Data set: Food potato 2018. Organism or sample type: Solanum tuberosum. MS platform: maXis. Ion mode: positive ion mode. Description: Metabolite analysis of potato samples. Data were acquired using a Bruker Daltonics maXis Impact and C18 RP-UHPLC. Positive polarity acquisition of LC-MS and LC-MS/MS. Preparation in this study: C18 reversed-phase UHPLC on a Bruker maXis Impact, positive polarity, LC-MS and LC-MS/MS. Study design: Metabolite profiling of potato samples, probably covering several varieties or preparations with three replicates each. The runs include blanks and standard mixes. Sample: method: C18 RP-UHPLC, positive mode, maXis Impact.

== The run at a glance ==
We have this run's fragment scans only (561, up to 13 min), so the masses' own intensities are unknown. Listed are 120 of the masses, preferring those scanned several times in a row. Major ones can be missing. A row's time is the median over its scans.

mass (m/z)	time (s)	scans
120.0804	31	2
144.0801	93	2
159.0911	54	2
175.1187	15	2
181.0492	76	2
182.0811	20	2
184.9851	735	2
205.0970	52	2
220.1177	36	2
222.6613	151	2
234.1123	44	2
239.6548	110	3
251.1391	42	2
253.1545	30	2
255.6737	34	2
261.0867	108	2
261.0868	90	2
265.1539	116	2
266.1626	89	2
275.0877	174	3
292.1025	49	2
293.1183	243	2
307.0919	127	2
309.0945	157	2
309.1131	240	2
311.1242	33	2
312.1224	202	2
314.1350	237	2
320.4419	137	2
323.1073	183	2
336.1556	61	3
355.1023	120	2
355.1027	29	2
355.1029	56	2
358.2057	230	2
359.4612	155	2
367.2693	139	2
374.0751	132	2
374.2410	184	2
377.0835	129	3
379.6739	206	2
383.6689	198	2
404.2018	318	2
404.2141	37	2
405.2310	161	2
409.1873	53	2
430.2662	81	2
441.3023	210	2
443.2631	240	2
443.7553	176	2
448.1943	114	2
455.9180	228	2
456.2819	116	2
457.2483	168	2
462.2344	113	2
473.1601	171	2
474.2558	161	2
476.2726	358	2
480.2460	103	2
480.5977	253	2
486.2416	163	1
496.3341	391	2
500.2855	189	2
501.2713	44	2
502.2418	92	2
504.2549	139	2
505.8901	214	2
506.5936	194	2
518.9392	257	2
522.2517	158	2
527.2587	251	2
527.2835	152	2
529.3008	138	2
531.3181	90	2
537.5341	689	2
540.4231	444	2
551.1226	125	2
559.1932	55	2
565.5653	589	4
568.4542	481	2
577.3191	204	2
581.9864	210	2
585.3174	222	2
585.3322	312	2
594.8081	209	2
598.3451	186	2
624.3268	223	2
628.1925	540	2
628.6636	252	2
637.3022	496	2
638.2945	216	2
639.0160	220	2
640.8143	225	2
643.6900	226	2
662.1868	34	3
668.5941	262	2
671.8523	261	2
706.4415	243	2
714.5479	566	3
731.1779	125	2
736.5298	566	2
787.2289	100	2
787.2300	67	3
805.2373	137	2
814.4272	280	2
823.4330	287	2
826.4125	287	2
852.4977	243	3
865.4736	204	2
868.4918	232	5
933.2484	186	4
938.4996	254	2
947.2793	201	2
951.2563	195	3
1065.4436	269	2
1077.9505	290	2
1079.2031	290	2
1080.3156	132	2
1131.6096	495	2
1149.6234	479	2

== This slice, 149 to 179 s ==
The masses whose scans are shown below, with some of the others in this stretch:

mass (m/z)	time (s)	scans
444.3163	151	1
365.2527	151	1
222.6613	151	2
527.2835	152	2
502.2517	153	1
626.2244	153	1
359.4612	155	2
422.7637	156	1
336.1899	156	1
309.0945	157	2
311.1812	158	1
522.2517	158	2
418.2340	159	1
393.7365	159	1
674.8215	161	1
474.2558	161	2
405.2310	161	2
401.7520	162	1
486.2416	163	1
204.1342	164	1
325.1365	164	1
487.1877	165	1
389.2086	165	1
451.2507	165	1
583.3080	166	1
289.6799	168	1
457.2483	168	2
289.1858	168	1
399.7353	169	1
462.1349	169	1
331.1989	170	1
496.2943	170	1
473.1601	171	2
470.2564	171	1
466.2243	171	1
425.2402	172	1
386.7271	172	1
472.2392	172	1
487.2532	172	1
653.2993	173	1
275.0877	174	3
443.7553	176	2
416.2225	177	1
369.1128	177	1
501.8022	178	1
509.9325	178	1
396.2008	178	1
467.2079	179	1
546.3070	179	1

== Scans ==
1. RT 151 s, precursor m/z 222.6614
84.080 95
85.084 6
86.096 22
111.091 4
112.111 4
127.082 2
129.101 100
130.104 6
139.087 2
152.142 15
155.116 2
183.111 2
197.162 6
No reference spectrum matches. No confident formula.

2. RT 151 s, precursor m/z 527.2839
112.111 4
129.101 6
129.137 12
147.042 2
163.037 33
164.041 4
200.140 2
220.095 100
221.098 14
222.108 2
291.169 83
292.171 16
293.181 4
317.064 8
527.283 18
[M+H]+ of C28H38N4O6; best candidate, uncertain: O=C(C=Cc1ccc(O)c(O)c1)NCCCNCCCCNCCCNC(=O)C=Cc1ccc(O)c(O)c1. Confidence 0.64. Class: Cinnamic acids and derivatives.
Fragment ions: 527.283 = C28H39N4O6+ precursor | 293.181 = C11H25N4O5+ | 291.169 = C16H23N2O3+ | 220.095 = C12H14NO3+ | 163.037 = C9H7O3+ | 129.137 = C7H17N2+ | 112.111 = C7H14N+
Candidates for C28H38N4O6 [M+H]+, with the chance of each: O=C(C=Cc1ccc(O)c(O)c1)NCCCNCCCCNCCCNC(=O)C=Cc1ccc(O)c(O)c1, p=0.64 | NCCCNCCCCN(CCCNC(=O)C=Cc1ccc(O)c(O)c1)C(=O)C=Cc1ccc(O)c(O)c1, p=0.04 | NCCCN(CCCCN(CCCN)C(=O)C=Cc1ccc(O)c(O)c1)C(=O)C=Cc1ccc(O)c(O)c1, p=0.04 | other, p=0.28

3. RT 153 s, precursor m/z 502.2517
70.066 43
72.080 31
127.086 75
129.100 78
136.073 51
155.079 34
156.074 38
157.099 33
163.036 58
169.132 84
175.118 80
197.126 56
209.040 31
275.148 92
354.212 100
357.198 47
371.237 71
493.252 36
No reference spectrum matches. No confident formula. Small ions: 72.080 C4H10N+, 70.066 C4H8N+.

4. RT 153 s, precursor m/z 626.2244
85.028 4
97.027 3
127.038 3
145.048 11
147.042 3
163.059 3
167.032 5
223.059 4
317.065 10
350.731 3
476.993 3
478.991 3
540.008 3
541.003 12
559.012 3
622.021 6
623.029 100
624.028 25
Tentative composition C25H40NO17+. Some main peaks are unassigned, so the spectrum may be mixed.

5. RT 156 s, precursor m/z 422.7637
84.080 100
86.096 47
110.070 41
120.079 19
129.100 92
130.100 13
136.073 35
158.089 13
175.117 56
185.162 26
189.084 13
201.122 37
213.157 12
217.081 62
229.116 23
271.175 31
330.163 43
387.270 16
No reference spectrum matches. No confident formula. Small ions: 86.096 C5H12N+, 84.080 C5H10N+.

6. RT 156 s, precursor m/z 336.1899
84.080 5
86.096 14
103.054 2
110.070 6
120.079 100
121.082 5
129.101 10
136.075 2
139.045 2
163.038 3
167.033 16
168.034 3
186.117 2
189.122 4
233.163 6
Likely formula C17H25N3O4 ([M+H]+, ion C17H26N3O4+). Confidence 0.97.
Fragment ions: 233.163 = C14H21N2O+ (C3H5NO3 lost) | 167.033 = C8H7O4+ (C9H19N3 lost) | 110.070 = C5H8N3+ | 86.096 = C5H12N+ | 84.080 = C5H10N+
Candidates for C17H25N3O4 [M+H]+, with the chance of each: Phe-Leu-Gly, CC(C)CC(NC(=O)C(N)Cc1ccccc1)C(=O)NCC(=O)O, p=0.11 | Phe-Ile-Gly, CCC(C)C(NC(=O)C(N)Cc1ccccc1)C(=O)NCC(=O)O, p=0.10 | other, p=0.79

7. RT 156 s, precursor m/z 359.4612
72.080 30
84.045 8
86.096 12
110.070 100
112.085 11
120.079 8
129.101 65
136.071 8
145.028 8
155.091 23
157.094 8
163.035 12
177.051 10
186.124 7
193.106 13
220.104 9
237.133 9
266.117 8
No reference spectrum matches. No confident formula. Small ions: 86.096 C5H12N+, 84.045 C4H6NO+, 72.080 C4H10N+.

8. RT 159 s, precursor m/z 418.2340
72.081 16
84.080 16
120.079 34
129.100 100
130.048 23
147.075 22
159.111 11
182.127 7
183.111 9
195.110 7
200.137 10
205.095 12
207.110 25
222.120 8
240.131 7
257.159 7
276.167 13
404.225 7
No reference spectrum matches. No confident formula. Small ions: 147.075 C5H11N2O3+, 84.080 C5H10N+, 72.081 C4H10N+.

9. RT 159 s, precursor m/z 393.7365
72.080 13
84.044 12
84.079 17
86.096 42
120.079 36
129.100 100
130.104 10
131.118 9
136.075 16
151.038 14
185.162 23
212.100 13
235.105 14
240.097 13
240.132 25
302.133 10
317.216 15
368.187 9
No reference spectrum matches. No confident formula. Small ions: 86.096 C5H12N+, 84.079 C5H10N+, 72.080 C4H10N+.

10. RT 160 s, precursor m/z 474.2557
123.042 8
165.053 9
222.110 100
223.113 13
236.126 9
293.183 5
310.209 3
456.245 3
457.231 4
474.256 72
Likely Di-dihydrocaffeoyl spermidine, O=C(CCc1ccc(O)c(O)c1)NCCCCNCCCNC(=O)CCc1ccc(O)c(O)c1 (C25H35N3O6, [M+H]+). Confidence 0.80.
Fragment ions: 474.256 = C25H36N3O6+ precursor | 293.183 = C16H25N2O3+ (C9H11NO3 lost) | 236.126 = C13H18NO3+ from *CCCCNC(=O)CCc1ccc(O)c(O)c1 | 222.110 = C12H16NO3+ from *CCCNC(=O)CCc1ccc(O)c(O)c1
Candidates for C25H35N3O6 [M+H]+, with the chance of each: Di-dihydrocaffeoyl spermidine, O=C(CCc1ccc(O)c(O)c1)NCCCCNCCCNC(=O)CCc1ccc(O)c(O)c1, p=0.80 | NCCCCN(CCCNC(=O)CCc1ccc(O)c(O)c1)C(=O)CCc1ccc(O)c(O)c1, p=0.06 | NCCCNCCCCN(C(=O)CCc1ccc(O)c(O)c1)C(=O)CCc1ccc(O)c(O)c1, p=0.03 | NCCCN(CCCCNC(=O)CCc1ccc(O)c(O)c1)C(=O)CCc1ccc(O)c(O)c1, p=0.03 | other, p=0.08

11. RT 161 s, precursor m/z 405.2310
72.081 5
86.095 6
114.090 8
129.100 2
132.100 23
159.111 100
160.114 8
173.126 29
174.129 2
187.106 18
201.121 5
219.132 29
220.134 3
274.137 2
Likely formula C17H32N4O7 ([M+H]+, ion C17H33N4O7+). Some main peaks are unassigned, so the spectrum may be mixed.

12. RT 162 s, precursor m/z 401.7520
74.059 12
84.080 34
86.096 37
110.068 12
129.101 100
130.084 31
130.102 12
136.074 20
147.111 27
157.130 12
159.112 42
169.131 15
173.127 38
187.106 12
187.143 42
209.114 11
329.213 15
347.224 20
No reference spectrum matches. No confident formula. Small ions: 147.111 C6H15N2O2+, 86.096 C5H12N+, 84.080 C5H10N+, 74.059 C3H8NO+.

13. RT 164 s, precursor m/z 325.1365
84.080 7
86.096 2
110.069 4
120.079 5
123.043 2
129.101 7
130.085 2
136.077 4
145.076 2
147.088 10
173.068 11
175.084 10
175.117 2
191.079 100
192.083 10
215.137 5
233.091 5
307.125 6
Likely Quinoxalinedione + 2Methyl +, Cc1cc2[nH]c(=O)c(=O)n(CC(O)C(O)C(O)CO)c2cc1C (C15H20N2O6, [M+H]+). Confidence 0.73. Class: Diazanaphthalenes.
Fragment ions: 307.125 = C15H19N2O5+ (H2O lost) | 233.091 = C12H13N2O3+ from *C(O)Cn1c(=O)c(=O)[nH]c2cc(C)c(C)cc21 | 191.079 = C10H11N2O2+ from *n1c(=O)c(=O)[nH]c2cc(C)c(C)cc21 | 175.084 = C10H11N2O+ (C5H10O5 lost) | 84.080 = C5H10N+
Candidates for C15H20N2O6 [M+H]+, with the chance of each: Quinoxalinedione + 2Methyl +, Cc1cc2[nH]c(=O)c(=O)n(CC(O)C(O)C(O)CO)c2cc1C, p=0.73 | Cc1cc2[nH]c(=O)c(=O)[nH]c2c(CC(O)C(O)C(O)CO)c1C, p=0.04 | other, p=0.23

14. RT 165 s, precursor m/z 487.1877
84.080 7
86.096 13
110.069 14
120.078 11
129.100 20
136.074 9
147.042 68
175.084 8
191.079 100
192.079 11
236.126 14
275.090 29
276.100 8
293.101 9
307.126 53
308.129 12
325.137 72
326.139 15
Likely formula C21H30N2O11 ([M+H]+, ion C21H31N2O11+). Confidence 0.78.
Fragment ions: 325.137 = C15H21N2O6+ (C6H10O5 lost) | 307.126 = C15H19N2O5+ (C6H12O6 lost) | 293.101 = C15H17O6+ (C6H14N2O5 lost) | 276.100 = C18H14NO2+ | 275.090 = C15H15O5+ | 236.126 = C13H18NO3+ | 192.079 = C14H10N+ | 175.084 = C10H11N2O+ | 86.096 = C5H12N+ | 84.080 = C5H10N+

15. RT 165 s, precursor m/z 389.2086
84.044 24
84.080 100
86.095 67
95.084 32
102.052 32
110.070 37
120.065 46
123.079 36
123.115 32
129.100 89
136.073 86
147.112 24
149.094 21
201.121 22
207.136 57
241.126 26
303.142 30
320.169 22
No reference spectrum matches. No confident formula. Small ions: 120.065 C4H10NO3+, 86.095 C5H12N+, 84.080 C5H10N+, 84.044 C4H6NO+.

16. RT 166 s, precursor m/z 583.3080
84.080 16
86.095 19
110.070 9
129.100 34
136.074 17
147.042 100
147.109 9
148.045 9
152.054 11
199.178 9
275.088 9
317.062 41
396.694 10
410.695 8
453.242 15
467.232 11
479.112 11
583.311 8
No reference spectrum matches. No confident formula. Small ions: 86.095 C5H12N+, 84.080 C5H10N+.

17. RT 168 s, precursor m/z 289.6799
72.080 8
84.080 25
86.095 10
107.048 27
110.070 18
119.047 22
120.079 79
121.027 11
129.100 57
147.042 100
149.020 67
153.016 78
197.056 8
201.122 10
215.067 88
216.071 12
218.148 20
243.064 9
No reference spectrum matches. No confident formula. Small ions: 84.080 C5H10N+, 72.080 C4H10N+.

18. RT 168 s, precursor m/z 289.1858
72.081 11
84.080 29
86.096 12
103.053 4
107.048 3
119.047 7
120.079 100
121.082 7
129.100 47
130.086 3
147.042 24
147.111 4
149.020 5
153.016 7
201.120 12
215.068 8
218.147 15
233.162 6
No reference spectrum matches. No confident formula. Small ions: 86.096 C5H12N+, 84.080 C5H10N+, 72.081 C4H10N+.

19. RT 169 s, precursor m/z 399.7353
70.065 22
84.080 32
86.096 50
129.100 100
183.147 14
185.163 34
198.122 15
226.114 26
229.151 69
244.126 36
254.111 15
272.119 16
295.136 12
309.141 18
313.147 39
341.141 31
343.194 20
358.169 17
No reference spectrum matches. No confident formula. Small ions: 86.096 C5H12N+, 84.080 C5H10N+, 70.065 C4H8N+.

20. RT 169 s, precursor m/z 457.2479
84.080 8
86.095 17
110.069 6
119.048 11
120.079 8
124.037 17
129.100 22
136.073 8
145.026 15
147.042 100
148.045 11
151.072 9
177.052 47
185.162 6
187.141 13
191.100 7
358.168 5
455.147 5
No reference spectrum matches. No confident formula. Small ions: 86.095 C5H12N+, 84.080 C5H10N+.

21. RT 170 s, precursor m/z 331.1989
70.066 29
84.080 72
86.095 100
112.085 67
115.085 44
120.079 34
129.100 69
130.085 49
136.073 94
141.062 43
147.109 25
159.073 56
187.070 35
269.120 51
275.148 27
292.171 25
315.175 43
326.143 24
Tentative composition C14H27N4O5+. This spectrum alone may not be enough to confirm it. Confidence 0.60.
Fragment ions: 187.070 = C7H11N2O4+ (C7H16N2O lost) | 130.085 = C6H12NO2+ | 112.085 = C5H10N3+ | 86.095 = C5H12N+ | 84.080 = C5H10N+ | 70.066 = C4H8N+

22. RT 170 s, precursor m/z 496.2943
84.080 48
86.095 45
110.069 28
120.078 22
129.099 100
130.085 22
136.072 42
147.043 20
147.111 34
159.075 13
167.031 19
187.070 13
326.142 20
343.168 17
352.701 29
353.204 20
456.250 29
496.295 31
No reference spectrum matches. No confident formula. Small ions: 147.111 C6H15N2O2+, 86.095 C5H12N+, 84.080 C5H10N+.

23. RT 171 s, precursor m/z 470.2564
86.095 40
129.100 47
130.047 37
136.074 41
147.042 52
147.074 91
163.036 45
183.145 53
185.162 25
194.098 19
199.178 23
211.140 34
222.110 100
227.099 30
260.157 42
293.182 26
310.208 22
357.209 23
Tentative composition C20H40NO11+. This spectrum alone may not be enough to confirm it.

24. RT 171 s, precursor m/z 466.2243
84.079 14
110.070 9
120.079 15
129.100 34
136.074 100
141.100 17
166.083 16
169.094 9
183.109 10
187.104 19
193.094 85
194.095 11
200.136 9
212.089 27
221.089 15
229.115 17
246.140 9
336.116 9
Likely formula C21H31N5O7 ([M+H]+, ion C21H32N5O7+). A better scan would help confirm this. Confidence 0.80.
Fragment ions: 336.116 = C15H18N3O6+ (C6H14N2O lost) | 229.115 = C5H17N4O6+ | 183.109 = C4H15N4O4+ | 110.070 = C5H8N3+

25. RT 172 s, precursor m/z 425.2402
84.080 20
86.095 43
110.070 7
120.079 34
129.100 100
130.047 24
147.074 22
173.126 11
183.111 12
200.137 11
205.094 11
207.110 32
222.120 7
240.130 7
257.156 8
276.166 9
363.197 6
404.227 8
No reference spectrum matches. No confident formula. Small ions: 86.095 C5H12N+, 84.080 C5H10N+.

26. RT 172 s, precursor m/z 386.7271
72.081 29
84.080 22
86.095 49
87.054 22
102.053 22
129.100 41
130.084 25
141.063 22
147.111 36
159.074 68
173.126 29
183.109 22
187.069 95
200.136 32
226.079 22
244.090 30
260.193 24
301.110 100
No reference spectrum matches. No confident formula. Small ions: 87.054 C3H7N2O+, 86.095 C5H12N+, 84.080 C5H10N+, 72.081 C4H10N+.

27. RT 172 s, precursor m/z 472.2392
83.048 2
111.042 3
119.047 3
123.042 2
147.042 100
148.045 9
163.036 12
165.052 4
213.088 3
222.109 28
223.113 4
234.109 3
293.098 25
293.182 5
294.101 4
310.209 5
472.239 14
[M+H]+ of C25H33N3O6; best candidate, uncertain: O=C(C=Cc1ccc(O)c(O)c1)NCCCCNCCCNC(=O)CCc1ccc(O)c(O)c1. Confidence 0.58.
Fragment ions: 472.239 = C25H34N3O6+ precursor | 310.209 = C16H28N3O3+ (C9H6O3 lost)
Candidates for C25H33N3O6 [M+H]+, with the chance of each: O=C(C=Cc1ccc(O)c(O)c1)NCCCCNCCCNC(=O)CCc1ccc(O)c(O)c1, p=0.58 | other, p=0.42

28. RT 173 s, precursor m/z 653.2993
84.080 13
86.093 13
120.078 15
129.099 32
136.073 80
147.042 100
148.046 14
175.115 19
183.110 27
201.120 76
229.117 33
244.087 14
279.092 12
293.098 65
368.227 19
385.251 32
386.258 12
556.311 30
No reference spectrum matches. No confident formula. Small ions: 84.080 C5H10N+.

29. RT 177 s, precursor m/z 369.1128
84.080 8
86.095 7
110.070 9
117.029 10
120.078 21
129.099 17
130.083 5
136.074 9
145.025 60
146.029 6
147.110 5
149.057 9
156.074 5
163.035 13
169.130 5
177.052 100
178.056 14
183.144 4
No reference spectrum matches. No confident formula. Small ions: 86.095 C5H12N+, 84.080 C5H10N+.

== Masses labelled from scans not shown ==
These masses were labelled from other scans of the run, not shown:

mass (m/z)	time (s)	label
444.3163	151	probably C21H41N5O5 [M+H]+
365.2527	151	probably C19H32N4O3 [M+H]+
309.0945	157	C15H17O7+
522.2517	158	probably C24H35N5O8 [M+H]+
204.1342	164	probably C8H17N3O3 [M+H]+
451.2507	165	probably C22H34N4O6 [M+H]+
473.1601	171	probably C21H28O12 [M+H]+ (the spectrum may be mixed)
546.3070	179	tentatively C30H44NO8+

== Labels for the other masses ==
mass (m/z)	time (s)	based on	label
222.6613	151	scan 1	not assigned
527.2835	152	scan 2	tentatively O=C(C=Cc1ccc(O)c(O)c1)NCCCNCCCCNCCCNC(=O)C=Cc1ccc(O)c(O)c1, C28H38N4O6 [M+H]+
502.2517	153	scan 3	not assigned
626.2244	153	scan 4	tentatively C25H40NO17+ (the spectrum may be mixed)
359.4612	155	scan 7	not assigned
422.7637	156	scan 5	not assigned
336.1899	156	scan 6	probably C17H25N3O4 [M+H]+
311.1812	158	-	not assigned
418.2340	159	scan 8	not assigned
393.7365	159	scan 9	not assigned
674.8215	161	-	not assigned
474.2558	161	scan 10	likely Di-dihydrocaffeoyl spermidine, C25H35N3O6 [M+H]+
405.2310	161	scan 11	probably C17H32N4O7 [M+H]+ (the spectrum may be mixed)
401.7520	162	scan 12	not assigned
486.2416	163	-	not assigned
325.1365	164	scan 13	likely Quinoxalinedione + 2Methyl +, C15H20N2O6 [M+H]+
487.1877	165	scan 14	probably C21H30N2O11 [M+H]+
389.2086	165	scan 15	not assigned
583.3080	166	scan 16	not assigned
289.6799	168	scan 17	not assigned
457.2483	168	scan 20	not assigned
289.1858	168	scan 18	not assigned
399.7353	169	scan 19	not assigned
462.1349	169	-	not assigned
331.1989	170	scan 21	tentatively C14H27N4O5+
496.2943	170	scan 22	not assigned
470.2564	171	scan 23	tentatively C20H40NO11+
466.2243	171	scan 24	probably C21H31N5O7 [M+H]+
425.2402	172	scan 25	not assigned
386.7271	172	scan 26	not assigned
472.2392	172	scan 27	tentatively O=C(C=Cc1ccc(O)c(O)c1)NCCCCNCCCNC(=O)CCc1ccc(O)c(O)c1, C25H33N3O6 [M+H]+
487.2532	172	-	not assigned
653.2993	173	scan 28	not assigned
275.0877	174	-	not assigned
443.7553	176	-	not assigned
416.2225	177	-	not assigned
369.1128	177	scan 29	not assigned
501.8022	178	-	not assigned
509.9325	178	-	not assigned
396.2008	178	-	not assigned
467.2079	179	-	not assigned